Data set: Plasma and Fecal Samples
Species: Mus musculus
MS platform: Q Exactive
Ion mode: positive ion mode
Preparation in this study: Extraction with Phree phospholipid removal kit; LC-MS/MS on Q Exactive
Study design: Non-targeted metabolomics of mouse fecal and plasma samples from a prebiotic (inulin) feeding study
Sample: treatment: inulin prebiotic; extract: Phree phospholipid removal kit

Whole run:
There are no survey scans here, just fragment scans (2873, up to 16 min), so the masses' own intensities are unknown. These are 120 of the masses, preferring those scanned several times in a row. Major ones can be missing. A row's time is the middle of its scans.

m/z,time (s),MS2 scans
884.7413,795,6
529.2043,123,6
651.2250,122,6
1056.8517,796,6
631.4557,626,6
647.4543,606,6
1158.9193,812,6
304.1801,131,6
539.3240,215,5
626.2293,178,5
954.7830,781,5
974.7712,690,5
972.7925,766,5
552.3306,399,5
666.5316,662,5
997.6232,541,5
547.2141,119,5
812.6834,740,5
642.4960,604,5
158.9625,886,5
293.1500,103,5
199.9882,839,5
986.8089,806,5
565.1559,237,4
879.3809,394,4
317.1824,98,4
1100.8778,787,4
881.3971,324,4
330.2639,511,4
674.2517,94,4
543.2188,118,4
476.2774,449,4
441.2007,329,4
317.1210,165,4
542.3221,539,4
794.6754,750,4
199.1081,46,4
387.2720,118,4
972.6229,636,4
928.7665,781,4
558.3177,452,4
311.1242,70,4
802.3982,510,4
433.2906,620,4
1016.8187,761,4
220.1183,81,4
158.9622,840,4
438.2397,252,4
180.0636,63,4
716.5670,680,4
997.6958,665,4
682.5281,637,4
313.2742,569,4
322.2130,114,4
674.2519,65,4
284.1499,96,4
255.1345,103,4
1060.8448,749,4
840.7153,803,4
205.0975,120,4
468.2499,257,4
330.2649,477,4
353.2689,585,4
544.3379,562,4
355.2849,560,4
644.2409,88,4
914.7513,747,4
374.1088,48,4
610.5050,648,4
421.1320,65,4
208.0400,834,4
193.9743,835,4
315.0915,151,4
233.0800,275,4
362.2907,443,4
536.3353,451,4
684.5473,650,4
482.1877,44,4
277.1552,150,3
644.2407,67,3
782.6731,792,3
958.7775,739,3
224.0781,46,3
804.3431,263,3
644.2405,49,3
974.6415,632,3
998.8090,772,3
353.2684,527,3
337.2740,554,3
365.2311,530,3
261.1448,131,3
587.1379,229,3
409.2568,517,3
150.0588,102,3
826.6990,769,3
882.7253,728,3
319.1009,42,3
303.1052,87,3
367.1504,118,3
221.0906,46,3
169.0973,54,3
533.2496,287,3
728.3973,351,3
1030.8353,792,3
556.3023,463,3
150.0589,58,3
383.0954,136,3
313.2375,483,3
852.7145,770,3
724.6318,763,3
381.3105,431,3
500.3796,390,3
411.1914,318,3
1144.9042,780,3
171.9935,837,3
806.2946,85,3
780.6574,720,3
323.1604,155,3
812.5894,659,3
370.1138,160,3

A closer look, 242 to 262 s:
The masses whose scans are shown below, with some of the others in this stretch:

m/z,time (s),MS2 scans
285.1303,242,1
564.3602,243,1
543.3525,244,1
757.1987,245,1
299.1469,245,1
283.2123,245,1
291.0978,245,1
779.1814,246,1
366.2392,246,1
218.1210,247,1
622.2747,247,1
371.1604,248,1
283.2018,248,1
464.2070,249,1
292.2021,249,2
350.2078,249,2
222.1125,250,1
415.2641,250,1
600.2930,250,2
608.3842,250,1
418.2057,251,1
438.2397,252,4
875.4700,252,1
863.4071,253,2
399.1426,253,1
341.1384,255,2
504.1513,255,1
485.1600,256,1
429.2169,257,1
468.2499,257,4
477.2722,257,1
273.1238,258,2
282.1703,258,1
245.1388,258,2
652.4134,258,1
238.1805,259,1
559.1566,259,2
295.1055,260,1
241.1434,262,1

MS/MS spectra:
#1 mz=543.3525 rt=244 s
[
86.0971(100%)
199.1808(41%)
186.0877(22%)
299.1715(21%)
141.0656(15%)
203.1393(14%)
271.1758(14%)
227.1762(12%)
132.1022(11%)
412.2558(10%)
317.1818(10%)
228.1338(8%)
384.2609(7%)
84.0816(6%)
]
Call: Likely formula C25H46N6O7 ([M+H]+, ion C25H47N6O7+).
Assigned peaks: 84.0816 = C5H10N+; 86.0971 = C5H12N+; 132.1022 = C6H14NO2+; 141.0656 = C6H9N2O2+; 186.0877 = C7H12N3O3+; 199.1808 = C11H23N2O+; 203.1393 = C9H19N2O3+; 227.1762 = C12H23N2O2+; 271.1758 = C12H23N4O3+; 299.1715 = C13H23N4O4+; 317.1818 = C13H25N4O5+; 384.2609 = C18H34N5O4+ (C7H13NO3 lost); 412.2558 = C19H34N5O5+ (C6H13NO2 lost)

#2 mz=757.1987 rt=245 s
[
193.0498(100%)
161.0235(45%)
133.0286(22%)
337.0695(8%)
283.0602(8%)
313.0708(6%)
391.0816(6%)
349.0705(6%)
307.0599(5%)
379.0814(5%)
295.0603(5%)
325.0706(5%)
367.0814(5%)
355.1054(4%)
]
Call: Likely formula C36H36O18 ([M+H]+, ion C36H37O18+). Class: Flavonoids.
Assigned peaks: 133.0286 = C8H5O2+; 161.0235 = C9H5O3+; 193.0498 = C10H9O4+; 283.0602 = C16H11O5+; 295.0603 = C17H11O5+; 307.0599 = C18H11O5+; 313.0708 = C17H13O6+; 325.0706 = C18H13O6+; 349.0705 = C20H13O6+; 367.0814 = C20H15O7+; 379.0814 = C21H15O7+; 391.0816 = C22H15O7+

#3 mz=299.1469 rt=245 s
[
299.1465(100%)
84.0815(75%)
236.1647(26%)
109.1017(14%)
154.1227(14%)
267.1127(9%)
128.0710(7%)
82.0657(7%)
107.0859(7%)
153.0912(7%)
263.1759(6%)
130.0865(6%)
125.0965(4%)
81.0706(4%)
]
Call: Fragments with one fitting formula: 130.0865 C6H12NO2+, 128.0710 C6H10NO2+, 125.0965 C8H13O+, 109.1017 C8H13+, 107.0859 C8H11+, 84.0815 C5H10N+, 82.0657 C5H8N+, 81.0706 C6H9+. Formula: undetermined. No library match.

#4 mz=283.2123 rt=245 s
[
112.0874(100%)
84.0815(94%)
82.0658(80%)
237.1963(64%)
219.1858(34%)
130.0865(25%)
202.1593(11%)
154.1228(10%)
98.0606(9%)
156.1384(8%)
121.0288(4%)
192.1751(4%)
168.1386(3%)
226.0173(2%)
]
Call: Ranked ion formulas (unconfirmed): C14H27N4O2+, score 0.61. Top candidate: [M+H]+ of C14H26N4O2. Under C14H27N4O2+: fragments: 156.1384 C9H18NO+, 154.1228 C9H16NO+, 130.0865 C6H12NO2+, 121.0288 C7H5O2+, 112.0874 C5H10N3+, 98.0606 C5H8NO+, 84.0815 C5H10N+, 82.0658 C5H8N+. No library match.

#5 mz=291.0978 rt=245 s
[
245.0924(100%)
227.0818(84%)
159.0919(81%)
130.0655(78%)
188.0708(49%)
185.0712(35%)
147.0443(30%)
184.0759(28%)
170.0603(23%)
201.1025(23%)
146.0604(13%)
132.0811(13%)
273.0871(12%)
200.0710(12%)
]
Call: Tentatively Malonyltryptophan, O=C(O)CC(=O)NC(Cc1c[nH]c2ccccc12)C(=O)O (C14H14N2O5, [M+H]+).
Assigned peaks: 130.0655 = C9H8N+ (C5H7NO5 lost); 132.0811 = C9H10N+ (C5H5NO5 lost); 146.0604 = C9H8NO+ (C5H7NO4 lost); 147.0443 = C9H7O2+ (C5H8N2O3 lost); 159.0919 = C10H11N2+ (C4H4O5 lost); 170.0603 = C11H8NO+ (C3H7NO4 lost); 184.0759 = C12H10NO+ (C2H5NO4 lost); 185.0712 = C11H9N2O+ (C3H6O4 lost); 188.0708 = C11H10NO2+ (C3H5NO3 lost); 200.0710 = C12H10NO2+ (C2H5NO3 lost); 201.1025 = C12H13N2O+ (C2H2O4 lost); 227.0818 = C13H11N2O2+ (CH2O2 + H2O lost); 245.0924 = C13H13N2O3+ (CH2O2 lost); 273.0871 = C14H13N2O4+ (H2O lost)
Structure candidates for C14H14N2O5 [M+H]+, most likely first: 0.68 Malonyltryptophan, O=C(O)CC(=O)NC(Cc1c[nH]c2ccccc12)C(=O)O; 0.32 other

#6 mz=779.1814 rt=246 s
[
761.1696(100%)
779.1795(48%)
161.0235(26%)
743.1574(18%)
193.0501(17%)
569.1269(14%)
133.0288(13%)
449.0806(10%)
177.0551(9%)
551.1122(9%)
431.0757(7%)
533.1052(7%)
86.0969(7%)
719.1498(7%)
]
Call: Elutes with scan 2, and together they fit one molecule, C36H36O18, as [M+H]+ there and [M+Na]+ here. So this ion is probably C36H36NaO18+.
Assigned peaks: 133.0288 = C8H5O2+; 161.0235 = C9H5O3+; 177.0551 = C10H9O3+; 193.0501 = C10H9O4+; 449.0806 = C13H21O17+; 533.1052 = C26H22NaO11+; 569.1269 = C26H26NaO13+; 761.1696 = C36H34NaO17+ (H2O lost); 779.1795 = precursor

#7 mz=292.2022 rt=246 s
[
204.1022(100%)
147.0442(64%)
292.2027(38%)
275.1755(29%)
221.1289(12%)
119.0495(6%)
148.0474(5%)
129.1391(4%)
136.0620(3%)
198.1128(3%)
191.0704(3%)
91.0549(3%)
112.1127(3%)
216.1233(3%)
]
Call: The ion is C16H26N3O2+.
Assigned peaks: 119.0495 = C8H7O+ (C8H19N3O lost); 147.0442 = C9H7O2+ (C7H19N3 lost); 204.1022 = C12H14NO2+ (C4H12N2 lost); 221.1289 = C12H17N2O2+ (C4H9N lost); 275.1755 = C16H23N2O2+ (NH3 lost); 292.2027 = precursor

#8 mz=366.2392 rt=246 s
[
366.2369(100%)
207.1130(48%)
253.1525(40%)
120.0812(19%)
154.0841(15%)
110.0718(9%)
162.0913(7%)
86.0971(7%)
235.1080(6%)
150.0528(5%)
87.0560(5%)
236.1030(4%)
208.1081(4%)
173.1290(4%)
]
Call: Fragments with one fitting formula: 173.1290 C8H17N2O2+, 120.0812 C8H10N+, 87.0560 C3H7N2O+, 86.0971 C5H12N+. Formula: undetermined. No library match.

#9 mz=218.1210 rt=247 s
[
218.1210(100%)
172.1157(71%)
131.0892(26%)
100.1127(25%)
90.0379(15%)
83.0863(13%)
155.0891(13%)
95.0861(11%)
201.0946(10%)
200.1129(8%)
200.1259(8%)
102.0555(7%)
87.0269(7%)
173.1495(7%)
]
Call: Tentatively 2-pentyl-1,3-thiazinane-4-carboxylic acid, CCCCCC1NC(C(=O)O)CCS1 (C10H19NO2S, [M+H]+).
Assigned peaks: 83.0863 = C6H11+ (C4H9NO2S lost); 87.0269 = C4H7S+ (C6H13NO2 lost); 90.0379 = C3H8NS+ (C7H12O2 lost); 95.0861 = C7H11+ (C3H9NO2S lost); 100.1127 = C6H14N+ (C4H6O2S lost); 102.0555 = C4H8NO2+ (C6H12S lost); 131.0892 = C7H15S+ (C3H5NO2 lost); 155.0891 = C9H15S+ (CH5NO2 lost); 172.1157 = C9H18NS+ (CH2O2 lost); 201.0946 = C10H17O2S+ (NH3 lost); 218.1210 = precursor
Structure candidates for C10H19NO2S [M+H]+, most likely first: 0.51 2-pentyl-1,3-thiazinane-4-carboxylic acid, CCCCCC1NC(C(=O)O)CCS1; 0.10 2-pentan-2-yl-1,3-thiazinane-4-carboxylic acid, CCCC(C)C1NC(C(=O)O)CCS1; 0.04 CC(C)CC1(C)NC(C(=O)O)CCS1; 0.35 other

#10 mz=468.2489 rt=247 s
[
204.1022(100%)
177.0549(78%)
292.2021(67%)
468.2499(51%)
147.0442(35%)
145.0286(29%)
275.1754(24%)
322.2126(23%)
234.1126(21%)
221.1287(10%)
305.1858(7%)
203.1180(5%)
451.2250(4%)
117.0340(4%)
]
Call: [M+H]+ of C26H33N3O5; a weak lead is COc1cc(C=CC(=O)NCCCCN(CCCN)C(=O)C=Cc2ccc(O)cc2)ccc1O or something close to it.
Assigned peaks: 145.0286 = C9H5O2+; 147.0442 = C9H7O2+; 177.0549 = C10H9O3+; 203.1180 = C12H15N2O+; 204.1022 = C12H14NO2+; 221.1287 = C12H17N2O2+; 234.1126 = C13H16NO3+; 275.1754 = C16H23N2O2+ (C10H11NO3 lost); 292.2021 = C16H26N3O2+ (C10H8O3 lost); 305.1858 = C17H25N2O3+ (C9H9NO2 lost); 322.2126 = C17H28N3O3+ (C9H6O2 lost); 468.2499 = precursor
Structure candidates for C26H33N3O5 [M+H]+, most likely first: 0.12 COc1cc(C=CC(=O)NCCCCN(CCCN)C(=O)C=Cc2ccc(O)cc2)ccc1O; 0.11 COc1cc(C=CC(=O)NCCCCNCCCNC(=O)C=Cc2ccc(O)cc2)ccc1O; 0.10 COc1cc(C=CC(=O)N(CCCCN)CCCNC(=O)C=Cc2ccc(O)cc2)ccc1O; 0.05 COc1cc(C=CC(=O)NCCCNCCCCNC(=O)C=Cc2ccc(O)cc2)ccc1O; 0.62 other

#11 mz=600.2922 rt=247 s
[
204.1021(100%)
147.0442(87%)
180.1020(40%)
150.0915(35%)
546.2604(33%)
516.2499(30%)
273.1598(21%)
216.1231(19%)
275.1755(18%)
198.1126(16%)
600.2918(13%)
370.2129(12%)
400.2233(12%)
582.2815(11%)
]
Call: Likely formula C31H41N3O9 ([M+H]+, ion C31H42N3O9+).
Assigned peaks: 147.0442 = C9H7O2+; 150.0915 = C9H12NO+; 180.1020 = C10H14NO2+; 198.1126 = C10H16NO3+; 204.1021 = C12H14NO2+; 216.1231 = C10H18NO4+; 273.1598 = C16H21N2O2+; 275.1755 = C16H23N2O2+; 370.2129 = C21H28N3O3+; 400.2233 = C22H30N3O4+; 516.2499 = C30H34N3O5+; 546.2604 = C31H36N3O6+ (3 H2O lost); 582.2815 = C31H40N3O8+ (H2O lost); 600.2918 = precursor
Structure candidates for C31H41N3O9 [M+H]+, most likely first: 0.14 O=C(C=Cc1ccc(O)cc1)NCCCN(CCCCNCC(=O)C(O)C(O)C(O)CO)C(=O)C=Cc1ccc(O)cc1 (in silico); 0.86 other

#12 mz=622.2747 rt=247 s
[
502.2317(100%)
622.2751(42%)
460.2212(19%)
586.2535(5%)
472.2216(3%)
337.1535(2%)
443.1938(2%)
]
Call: Appears at about the same time as scan 11, and the two masses fit one molecule, C31H41N3O9, as [M+H]+ there and [M+Na]+ here. The ion is then C31H41N3NaO9+.
Assigned peaks: 460.2212 = C25H31N3NaO4+ (C6H10O5 lost); 502.2317 = C27H33N3NaO5+ (C4H8O4 lost); 622.2751 = precursor

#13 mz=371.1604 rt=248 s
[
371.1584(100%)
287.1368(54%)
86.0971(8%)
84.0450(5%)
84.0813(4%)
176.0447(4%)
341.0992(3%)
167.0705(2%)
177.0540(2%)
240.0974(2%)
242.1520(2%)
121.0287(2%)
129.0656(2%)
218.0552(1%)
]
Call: Fragments with one fitting formula: 86.0971 C5H12N+, 84.0813 C5H10N+, 84.0450 C4H6NO+. Formula: undetermined. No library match.

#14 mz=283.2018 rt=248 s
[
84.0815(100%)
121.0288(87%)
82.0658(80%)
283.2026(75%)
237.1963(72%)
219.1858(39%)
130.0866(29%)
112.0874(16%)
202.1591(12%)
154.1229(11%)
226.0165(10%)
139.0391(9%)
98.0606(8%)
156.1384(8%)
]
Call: The ion is C15H27N2O3+. Class: Carboxylic acids and derivatives.
Assigned peaks: 82.0658 = C5H8N+; 84.0815 = C5H10N+ (C10H17NO3 lost); 98.0606 = C5H8NO+ (C10H19NO2 lost); 121.0288 = C7H5O2+; 130.0866 = C6H12NO2+ (C9H15NO lost); 139.0391 = C7H7O3+ (C8H20N2 lost); 154.1229 = C9H16NO+ (C6H11NO2 lost); 156.1384 = C9H18NO+ (C6H9NO2 lost); 202.1591 = C14H20N+; 219.1858 = C14H23N2+ (CH2O2 + H2O lost); 237.1963 = C14H25N2O+ (CH2O2 lost); 283.2026 = precursor

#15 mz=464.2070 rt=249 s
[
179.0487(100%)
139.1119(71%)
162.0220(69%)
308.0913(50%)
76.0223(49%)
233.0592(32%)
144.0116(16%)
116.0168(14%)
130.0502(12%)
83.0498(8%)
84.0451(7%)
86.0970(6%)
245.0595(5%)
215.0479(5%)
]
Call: Likely formula C19H33N3O8S ([M+H]+, ion C19H34N3O8S+).
Assigned peaks: 76.0223 = C2H6NS+; 83.0498 = C5H7O+; 84.0451 = C4H6NO+; 86.0970 = C5H12N+; 116.0168 = C4H6NOS+; 130.0502 = C5H8NO3+; 139.1119 = C9H15O+; 144.0116 = C5H6NO2S+; 162.0220 = C5H8NO3S+; 308.0913 = C10H18N3O6S+ (C9H16O2 lost)
Structure candidates for C19H33N3O8S [M+H]+, most likely first: 0.43 GSHNA, CCCCCC1OC(O)CC1SCC(NC(=O)CCC(N)C(=O)O)C(=O)NCC(=O)O; 0.22 4-hydroxynonenal glutathione, CCCCCC(O)C(CC=O)SCC(NC(=O)CCC(N)C(=O)O)C(=O)NCC(=O)O; 0.03 CCCCCC(O)CC=C(O)NC(CCC(=O)NC(CS)C(=O)NCC(=O)O)C(=O)O; 0.32 other

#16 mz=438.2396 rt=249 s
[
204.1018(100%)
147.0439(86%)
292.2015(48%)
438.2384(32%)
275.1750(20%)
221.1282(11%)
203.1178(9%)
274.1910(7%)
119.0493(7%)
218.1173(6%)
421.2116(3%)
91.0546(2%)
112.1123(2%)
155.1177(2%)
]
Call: Tentative: Dicoumaroyl Spermidine (C25H31N3O4, [M+H]+), O=C(C=Cc1ccc(O)cc1)NCCCCNCCCNC(=O)C=Cc1ccc(O)cc1, or a close isomer.
Assigned peaks: 119.0493 = C8H7O+; 147.0439 = C9H7O2+; 203.1178 = C12H15N2O+; 204.1018 = C12H14NO2+; 221.1282 = C12H17N2O2+; 274.1910 = C16H24N3O+ (C9H8O3 lost); 275.1750 = C16H23N2O2+ (C9H9NO2 lost); 292.2015 = C16H26N3O2+ (C9H6O2 lost); 421.2116 = C25H29N2O4+ (NH3 lost); 438.2384 = precursor

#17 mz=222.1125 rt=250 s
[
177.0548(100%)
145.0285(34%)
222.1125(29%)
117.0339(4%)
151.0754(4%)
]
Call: The ion is C12H16NO3+.
Assigned peaks: 145.0285 = C9H5O2+; 177.0548 = C10H9O3+ (C2H7N lost); 222.1125 = precursor

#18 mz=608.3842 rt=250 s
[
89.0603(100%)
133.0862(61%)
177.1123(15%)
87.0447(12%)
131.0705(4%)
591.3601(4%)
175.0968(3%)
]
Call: Formula C26H54O14, ion [M+NH4]+. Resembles HO-PEG13-OH (OCCOCCOCCOCCOCCOCCOCCOCCOCCOCCOCCOCCOCCO) but not peak for peak; possibly an isomer.
Assigned peaks: 87.0447 = C4H7O2+; 89.0603 = C4H9O2+; 133.0862 = C6H13O3+; 177.1123 = C8H17O4+

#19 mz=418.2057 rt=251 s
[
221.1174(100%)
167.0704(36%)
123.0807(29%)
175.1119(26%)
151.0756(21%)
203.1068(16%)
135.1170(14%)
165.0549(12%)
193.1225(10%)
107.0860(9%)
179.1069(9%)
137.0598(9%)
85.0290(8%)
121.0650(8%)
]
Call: Likely formula C19H28O9 ([M+NH4]+, ion C19H32NO9+).
Assigned peaks: 85.0290 = C4H5O2+; 107.0860 = C8H11+; 121.0650 = C8H9O+; 123.0807 = C8H11O+; 135.1170 = C10H15+; 137.0598 = C8H9O2+; 151.0756 = C9H11O2+; 165.0549 = C9H9O3+; 167.0704 = C9H11O3+; 175.1119 = C12H15O+; 179.1069 = C11H15O2+; 193.1225 = C12H17O2+; 203.1068 = C13H15O2+; 221.1174 = C13H17O3+ (C6H15NO6 lost)

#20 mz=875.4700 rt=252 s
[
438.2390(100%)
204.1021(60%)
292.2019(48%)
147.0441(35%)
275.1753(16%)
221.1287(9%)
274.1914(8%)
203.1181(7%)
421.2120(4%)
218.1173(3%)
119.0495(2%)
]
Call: Elutes with scan 16, and together they fit one molecule, C25H31N3O4, as [M+H]+ there and [2M+H]+ here. The ion is then C50H63N6O8+.
Assigned peaks: 147.0441 = C9H7O2+; 203.1181 = C12H15N2O+; 204.1021 = C12H14NO2+; 221.1287 = C12H17N2O2+; 274.1914 = C16H24N3O+; 275.1753 = C16H23N2O2+; 292.2019 = C16H26N3O2+; 438.2390 = C25H32N3O4+

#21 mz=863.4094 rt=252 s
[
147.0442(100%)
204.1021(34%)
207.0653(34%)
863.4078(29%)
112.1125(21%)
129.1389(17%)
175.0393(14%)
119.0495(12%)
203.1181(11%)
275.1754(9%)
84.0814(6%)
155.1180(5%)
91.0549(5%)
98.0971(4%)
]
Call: Fragments with one fitting formula: 129.1389 C7H17N2+, 112.1125 C7H14N+, 84.0814 C5H10N+. Formula: undetermined. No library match.

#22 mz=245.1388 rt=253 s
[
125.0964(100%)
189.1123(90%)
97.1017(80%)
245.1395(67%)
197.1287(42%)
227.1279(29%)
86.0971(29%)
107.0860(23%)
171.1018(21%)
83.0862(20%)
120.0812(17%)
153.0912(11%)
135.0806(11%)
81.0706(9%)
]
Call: Neutral losses: H2O to 227.1279, C6H10O5 to 83.0862. Fragments with one fitting formula: 125.0964 C8H13O+, 120.0812 C8H10N+, 107.0860 C8H11+, 97.1017 C7H13+, 86.0971 C5H12N+, 83.0862 C6H11+, 81.0706 C6H9+. Formula: undetermined. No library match.

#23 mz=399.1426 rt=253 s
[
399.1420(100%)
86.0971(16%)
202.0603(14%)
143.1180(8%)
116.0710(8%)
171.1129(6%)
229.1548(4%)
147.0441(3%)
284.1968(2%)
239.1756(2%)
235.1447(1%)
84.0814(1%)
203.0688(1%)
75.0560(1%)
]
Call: Fragments with one fitting formula: 116.0710 C5H10NO2+, 86.0971 C5H12N+, 84.0814 C5H10N+. Formula: undetermined. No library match.

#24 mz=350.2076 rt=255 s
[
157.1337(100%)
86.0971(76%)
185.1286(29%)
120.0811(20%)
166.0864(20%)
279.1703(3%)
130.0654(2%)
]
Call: [M+H]+ of C18H27N3O4; probably Ile-Ala-Phe, CCC(C)C(N)C(=O)NC(C)C(=O)NC(Cc1ccccc1)C(=O)O or a near isomer.
Assigned peaks: 86.0971 = C5H12N+; 120.0811 = C8H10N+; 157.1337 = C8H17N2O+ (C10H11NO3 lost); 166.0864 = C9H12NO2+ (C9H16N2O2 lost); 185.1286 = C9H17N2O2+ (C9H11NO2 lost)

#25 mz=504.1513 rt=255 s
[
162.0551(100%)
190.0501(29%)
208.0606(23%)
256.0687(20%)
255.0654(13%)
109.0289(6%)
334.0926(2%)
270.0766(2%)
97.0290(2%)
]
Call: Ion formula probably C24H26NO11+.
Assigned peaks: 109.0289 = C6H5O2+; 162.0551 = C9H8NO2+; 190.0501 = C10H8NO3+; 208.0606 = C10H10NO4+; 255.0654 = C15H11O4+

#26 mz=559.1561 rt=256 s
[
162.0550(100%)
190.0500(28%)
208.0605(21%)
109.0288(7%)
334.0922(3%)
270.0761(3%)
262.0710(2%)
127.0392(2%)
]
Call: Fragments with one fitting formula: 109.0288 C6H5O2+. Ranked ion formulas (unconfirmed): C26H27N2O12+, score 0.33. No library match.

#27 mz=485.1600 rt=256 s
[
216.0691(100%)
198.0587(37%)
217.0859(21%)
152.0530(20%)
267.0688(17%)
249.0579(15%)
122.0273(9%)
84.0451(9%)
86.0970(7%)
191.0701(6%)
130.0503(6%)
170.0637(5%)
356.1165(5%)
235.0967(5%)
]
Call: Fragments with one fitting formula: 130.0503 C5H8NO3+, 86.0970 C5H12N+, 84.0451 C4H6NO+. Ranked ion formulas (unconfirmed): C21H29N2O9S+, score 0.30. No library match.

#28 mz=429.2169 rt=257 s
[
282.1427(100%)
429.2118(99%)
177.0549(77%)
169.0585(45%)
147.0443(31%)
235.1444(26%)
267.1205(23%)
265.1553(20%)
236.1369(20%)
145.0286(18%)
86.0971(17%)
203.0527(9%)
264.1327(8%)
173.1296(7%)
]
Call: Fragments with one fitting formula: 86.0971 C5H12N+. Formula: undetermined. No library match.

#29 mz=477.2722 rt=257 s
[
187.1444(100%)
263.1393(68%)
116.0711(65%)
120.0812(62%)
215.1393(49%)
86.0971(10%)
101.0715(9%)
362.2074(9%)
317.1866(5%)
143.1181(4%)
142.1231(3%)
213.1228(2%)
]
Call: Likely formula C24H36N4O6 ([M+H]+, ion C24H37N4O6+). Class: Polypeptides.
Assigned peaks: 86.0971 = C5H12N+; 101.0715 = C4H9N2O+; 116.0711 = C5H10NO2+; 120.0812 = C8H10N+; 187.1444 = C9H19N2O2+; 215.1393 = C10H19N2O3+; 263.1393 = C14H19N2O3+; 317.1866 = C18H25N2O3+ (C6H12N2O3 lost); 362.2074 = C19H28N3O4+ (C5H9NO2 lost)
Structure candidates for C24H36N4O6 [M+H]+, most likely first: 0.19 CCC(C)C(NC(=O)C(N)C(C)O)C(=O)NC(Cc1ccccc1)C(=O)N1CCCC1C(=O)O (in silico); 0.03 CC(C)CC(NC(=O)C(N)C(C)O)C(=O)NC(Cc1ccccc1)C(=O)N1CCCC1C(=O)O (in silico); 0.78 other

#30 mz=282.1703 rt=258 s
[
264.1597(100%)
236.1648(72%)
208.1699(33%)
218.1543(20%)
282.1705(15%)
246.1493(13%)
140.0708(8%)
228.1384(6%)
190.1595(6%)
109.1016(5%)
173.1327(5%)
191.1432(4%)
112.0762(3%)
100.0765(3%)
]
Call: Likely formula C15H23NO4 ([M+H]+, ion C15H24NO4+).
Assigned peaks: 109.1016 = C8H13+ (C7H11NO4 lost); 140.0708 = C7H10NO2+ (C8H14O2 lost); 173.1327 = C13H17+ (C2H7NO4 lost); 190.1595 = C13H20N+ (C2H4O4 lost); 208.1699 = C13H22NO+ (C2H2O3 lost); 218.1543 = C14H20NO+ (CH2O2 + H2O lost); 228.1384 = C15H18NO+ (3 H2O lost); 236.1648 = C14H22NO2+ (CH2O2 lost); 246.1493 = C15H20NO2+ (2 H2O lost); 264.1597 = C15H22NO3+ (H2O lost); 282.1705 = precursor
Structure candidates for C15H23NO4 [M+H]+, most likely first: 0.09 Myxofacycline C, CC(C)CCCCC(=O)c1cc(CCCC(=O)O)no1; 0.07 CCC1C(=O)NC(C=O)(C(O)C2C=CCCC2)C1(C)O; 0.06 Dainic Acid A, CC(C)=CCC=C(C)C1CNC(C(=O)O)C1CC(=O)O; 0.04 CC12OC(=O)C1(CC1CCCCC1)NC(=O)C2CCO (in silico); 0.04 CC=CCCCCC(O)C12NC(=O)C(C)C1(C)OC2=O; 0.70 other

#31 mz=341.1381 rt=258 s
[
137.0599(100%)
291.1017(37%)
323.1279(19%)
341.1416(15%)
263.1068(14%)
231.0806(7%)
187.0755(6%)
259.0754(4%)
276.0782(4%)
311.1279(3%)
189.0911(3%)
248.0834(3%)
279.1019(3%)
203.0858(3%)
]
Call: The ion is C20H21O5+.
Assigned peaks: 137.0599 = C8H9O2+; 187.0755 = C12H11O2+ (C8H10O3 lost); 231.0806 = C17H11O+; 259.0754 = C18H11O2+; 263.1068 = C18H15O2+ (C2H6O3 lost); 291.1017 = C19H15O3+; 323.1279 = C20H19O4+ (H2O lost); 341.1416 = precursor

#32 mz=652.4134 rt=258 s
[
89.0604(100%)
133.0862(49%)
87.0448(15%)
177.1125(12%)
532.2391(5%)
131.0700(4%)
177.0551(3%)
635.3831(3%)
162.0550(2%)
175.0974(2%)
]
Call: C28H58O15, [M+NH4]+: HO-PEG14-OH or an isomer (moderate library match). OCCOCCOCCOCCOCCOCCOCCOCCOCCOCCOCCOCCOCCOCCO.
Assigned peaks: 87.0448 = C4H7O2+; 89.0604 = C4H9O2+; 131.0700 = C6H11O3+; 133.0862 = C6H13O3+; 175.0974 = C8H15O4+; 177.1125 = C8H17O4+

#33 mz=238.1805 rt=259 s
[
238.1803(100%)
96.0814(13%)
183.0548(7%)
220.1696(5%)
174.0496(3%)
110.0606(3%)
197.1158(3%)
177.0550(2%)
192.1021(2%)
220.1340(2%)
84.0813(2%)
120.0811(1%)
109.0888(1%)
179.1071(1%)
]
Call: The ion is C14H24NO2+.
Assigned peaks: 84.0813 = C5H10N+ (C9H14O2 lost); 96.0814 = C6H10N+ (C8H14O2 lost); 110.0606 = C6H8NO+ (C8H16O lost); 120.0811 = C8H10N+ (C6H14O2 lost); 179.1071 = C11H15O2+ (C3H9N lost); 220.1696 = C14H22NO+ (H2O lost); 238.1803 = precursor

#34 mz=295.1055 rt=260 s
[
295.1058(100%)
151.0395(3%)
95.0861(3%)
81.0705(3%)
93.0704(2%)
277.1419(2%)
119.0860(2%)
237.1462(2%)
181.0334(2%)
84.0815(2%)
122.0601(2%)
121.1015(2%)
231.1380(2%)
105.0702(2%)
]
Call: Ion formula probably C15H16N2NaO3+. Another ion of the same compound would help confirm this.
Assigned peaks: 81.0705 = C6H9+; 84.0815 = C5H10N+; 93.0704 = C7H9+; 95.0861 = C7H11+; 105.0702 = C8H9+ (C7H7N2NaO3 lost); 119.0860 = C9H11+ (C6H5N2NaO3 lost); 121.1015 = C9H13+ (C6H3N2NaO3 lost); 122.0601 = C7H8NO+ (C8H8NNaO2 lost); 151.0395 = C8H7O3+ (C7H9N2Na lost); 295.1058 = precursor

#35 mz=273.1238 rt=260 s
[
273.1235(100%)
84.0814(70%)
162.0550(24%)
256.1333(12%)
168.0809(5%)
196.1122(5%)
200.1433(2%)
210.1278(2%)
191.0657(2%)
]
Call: Likely formula C15H16N2O3 ([M+H]+, ion C15H17N2O3+). This scan alone may not settle the call.
Assigned peaks: 84.0814 = C5H10N+ (C10H7NO3 lost); 162.0550 = C9H8NO2+ (C6H9NO lost); 168.0809 = C12H10N+ (C3H7NO3 lost); 196.1122 = C14H14N+ (CH3NO3 lost); 273.1235 = precursor
Structure candidates for C15H16N2O3 [M+H]+, most likely first: 0.12 N-(2-oxochromen-6-yl)piperidine-2-carboxamide, O=C(Nc1ccc2oc(=O)ccc2c1)C1CCCCN1; 0.03 1-amino-N-(2-oxochromen-6-yl)cyclopentane-1-carboxamide, NC1(C(=O)Nc2ccc3oc(=O)ccc3c2)CCCC1; 0.85 other

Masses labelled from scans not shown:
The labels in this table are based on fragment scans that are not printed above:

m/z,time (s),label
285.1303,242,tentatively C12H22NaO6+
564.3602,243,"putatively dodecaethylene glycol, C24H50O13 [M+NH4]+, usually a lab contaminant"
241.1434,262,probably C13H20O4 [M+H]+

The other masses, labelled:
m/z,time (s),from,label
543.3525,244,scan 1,probably C25H46N6O7 [M+H]+
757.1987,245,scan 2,probably C36H36O18 [M+H]+
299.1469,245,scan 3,not assigned
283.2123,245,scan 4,not assigned
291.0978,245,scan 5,"tentatively Malonyltryptophan, C14H14N2O5 [M+H]+"
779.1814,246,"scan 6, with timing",probably [M+Na]+ of the molecule that gives 757.1987 (C36H36O18)
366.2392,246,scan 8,not assigned
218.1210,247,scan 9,"tentatively 2-pentyl-1,3-thiazinane-4-carboxylic acid, C10H19NO2S [M+H]+"
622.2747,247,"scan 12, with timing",probably [M+Na]+ of the molecule that gives 600.2930 (C31H41N3O9)
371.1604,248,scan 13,not assigned
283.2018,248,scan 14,C15H27N2O3+
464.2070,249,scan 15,probably C19H33N3O8S [M+H]+
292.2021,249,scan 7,C16H26N3O2+
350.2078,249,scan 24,"likely Ile-Ala-Phe or an isomer, C18H27N3O4 [M+H]+"
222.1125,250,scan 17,C12H16NO3+
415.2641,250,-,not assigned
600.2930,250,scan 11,probably C31H41N3O9 [M+H]+
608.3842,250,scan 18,"tentatively HO-PEG13-OH or an isomer, C26H54O14 [M+NH4]+, usually a lab contaminant"
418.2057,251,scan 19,probably C19H28O9 [M+NH4]+
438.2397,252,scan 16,"tentatively Dicoumaroyl Spermidine or an isomer, C25H31N3O4 [M+H]+"
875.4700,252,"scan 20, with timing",probably [2M+H]+ of the molecule that gives 438.2397 (tentatively Dicoumaroyl Spermidine or an isomer)
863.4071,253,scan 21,not assigned
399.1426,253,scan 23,not assigned
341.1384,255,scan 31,C20H21O5+
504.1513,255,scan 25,tentatively C24H26NO11+
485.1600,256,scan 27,not assigned
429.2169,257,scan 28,not assigned
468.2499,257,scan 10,"tentatively COc1cc(C=CC(=O)NCCCCN(CCCN)C(=O)C=Cc2ccc(O)cc2)ccc1O or an isomer, C26H33N3O5 [M+H]+"
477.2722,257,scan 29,probably C24H36N4O6 [M+H]+
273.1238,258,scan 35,probably C15H16N2O3 [M+H]+
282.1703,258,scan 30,probably C15H23NO4 [M+H]+
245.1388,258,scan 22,not assigned
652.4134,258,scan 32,"tentatively HO-PEG14-OH or an isomer, C28H58O15 [M+NH4]+, usually a lab contaminant"
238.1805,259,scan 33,C14H24NO2+
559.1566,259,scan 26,not assigned
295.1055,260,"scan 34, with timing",probably [M+Na]+ of the molecule that gives 273.1238 (C15H16N2O3)

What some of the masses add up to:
- At 245 s, 2 masses probably come from one molecule, C36H36O18: 757.1987 [M+H]+ and 779.1814 [M+Na]+.
- At 250 s, 2 masses probably come from one molecule, C31H41N3O9: 600.2930 [M+H]+ and 622.2747 [M+Na]+.
- At 252 s, 2 masses probably come from one molecule, tentatively Dicoumaroyl Spermidine or an isomer (C25H31N3O4): 438.2397 [M+H]+ and 875.4700 [2M+H]+.
- At 258 s, 2 masses probably come from one molecule, C15H16N2O3: 273.1238 [M+H]+ and 295.1055 [M+Na]+.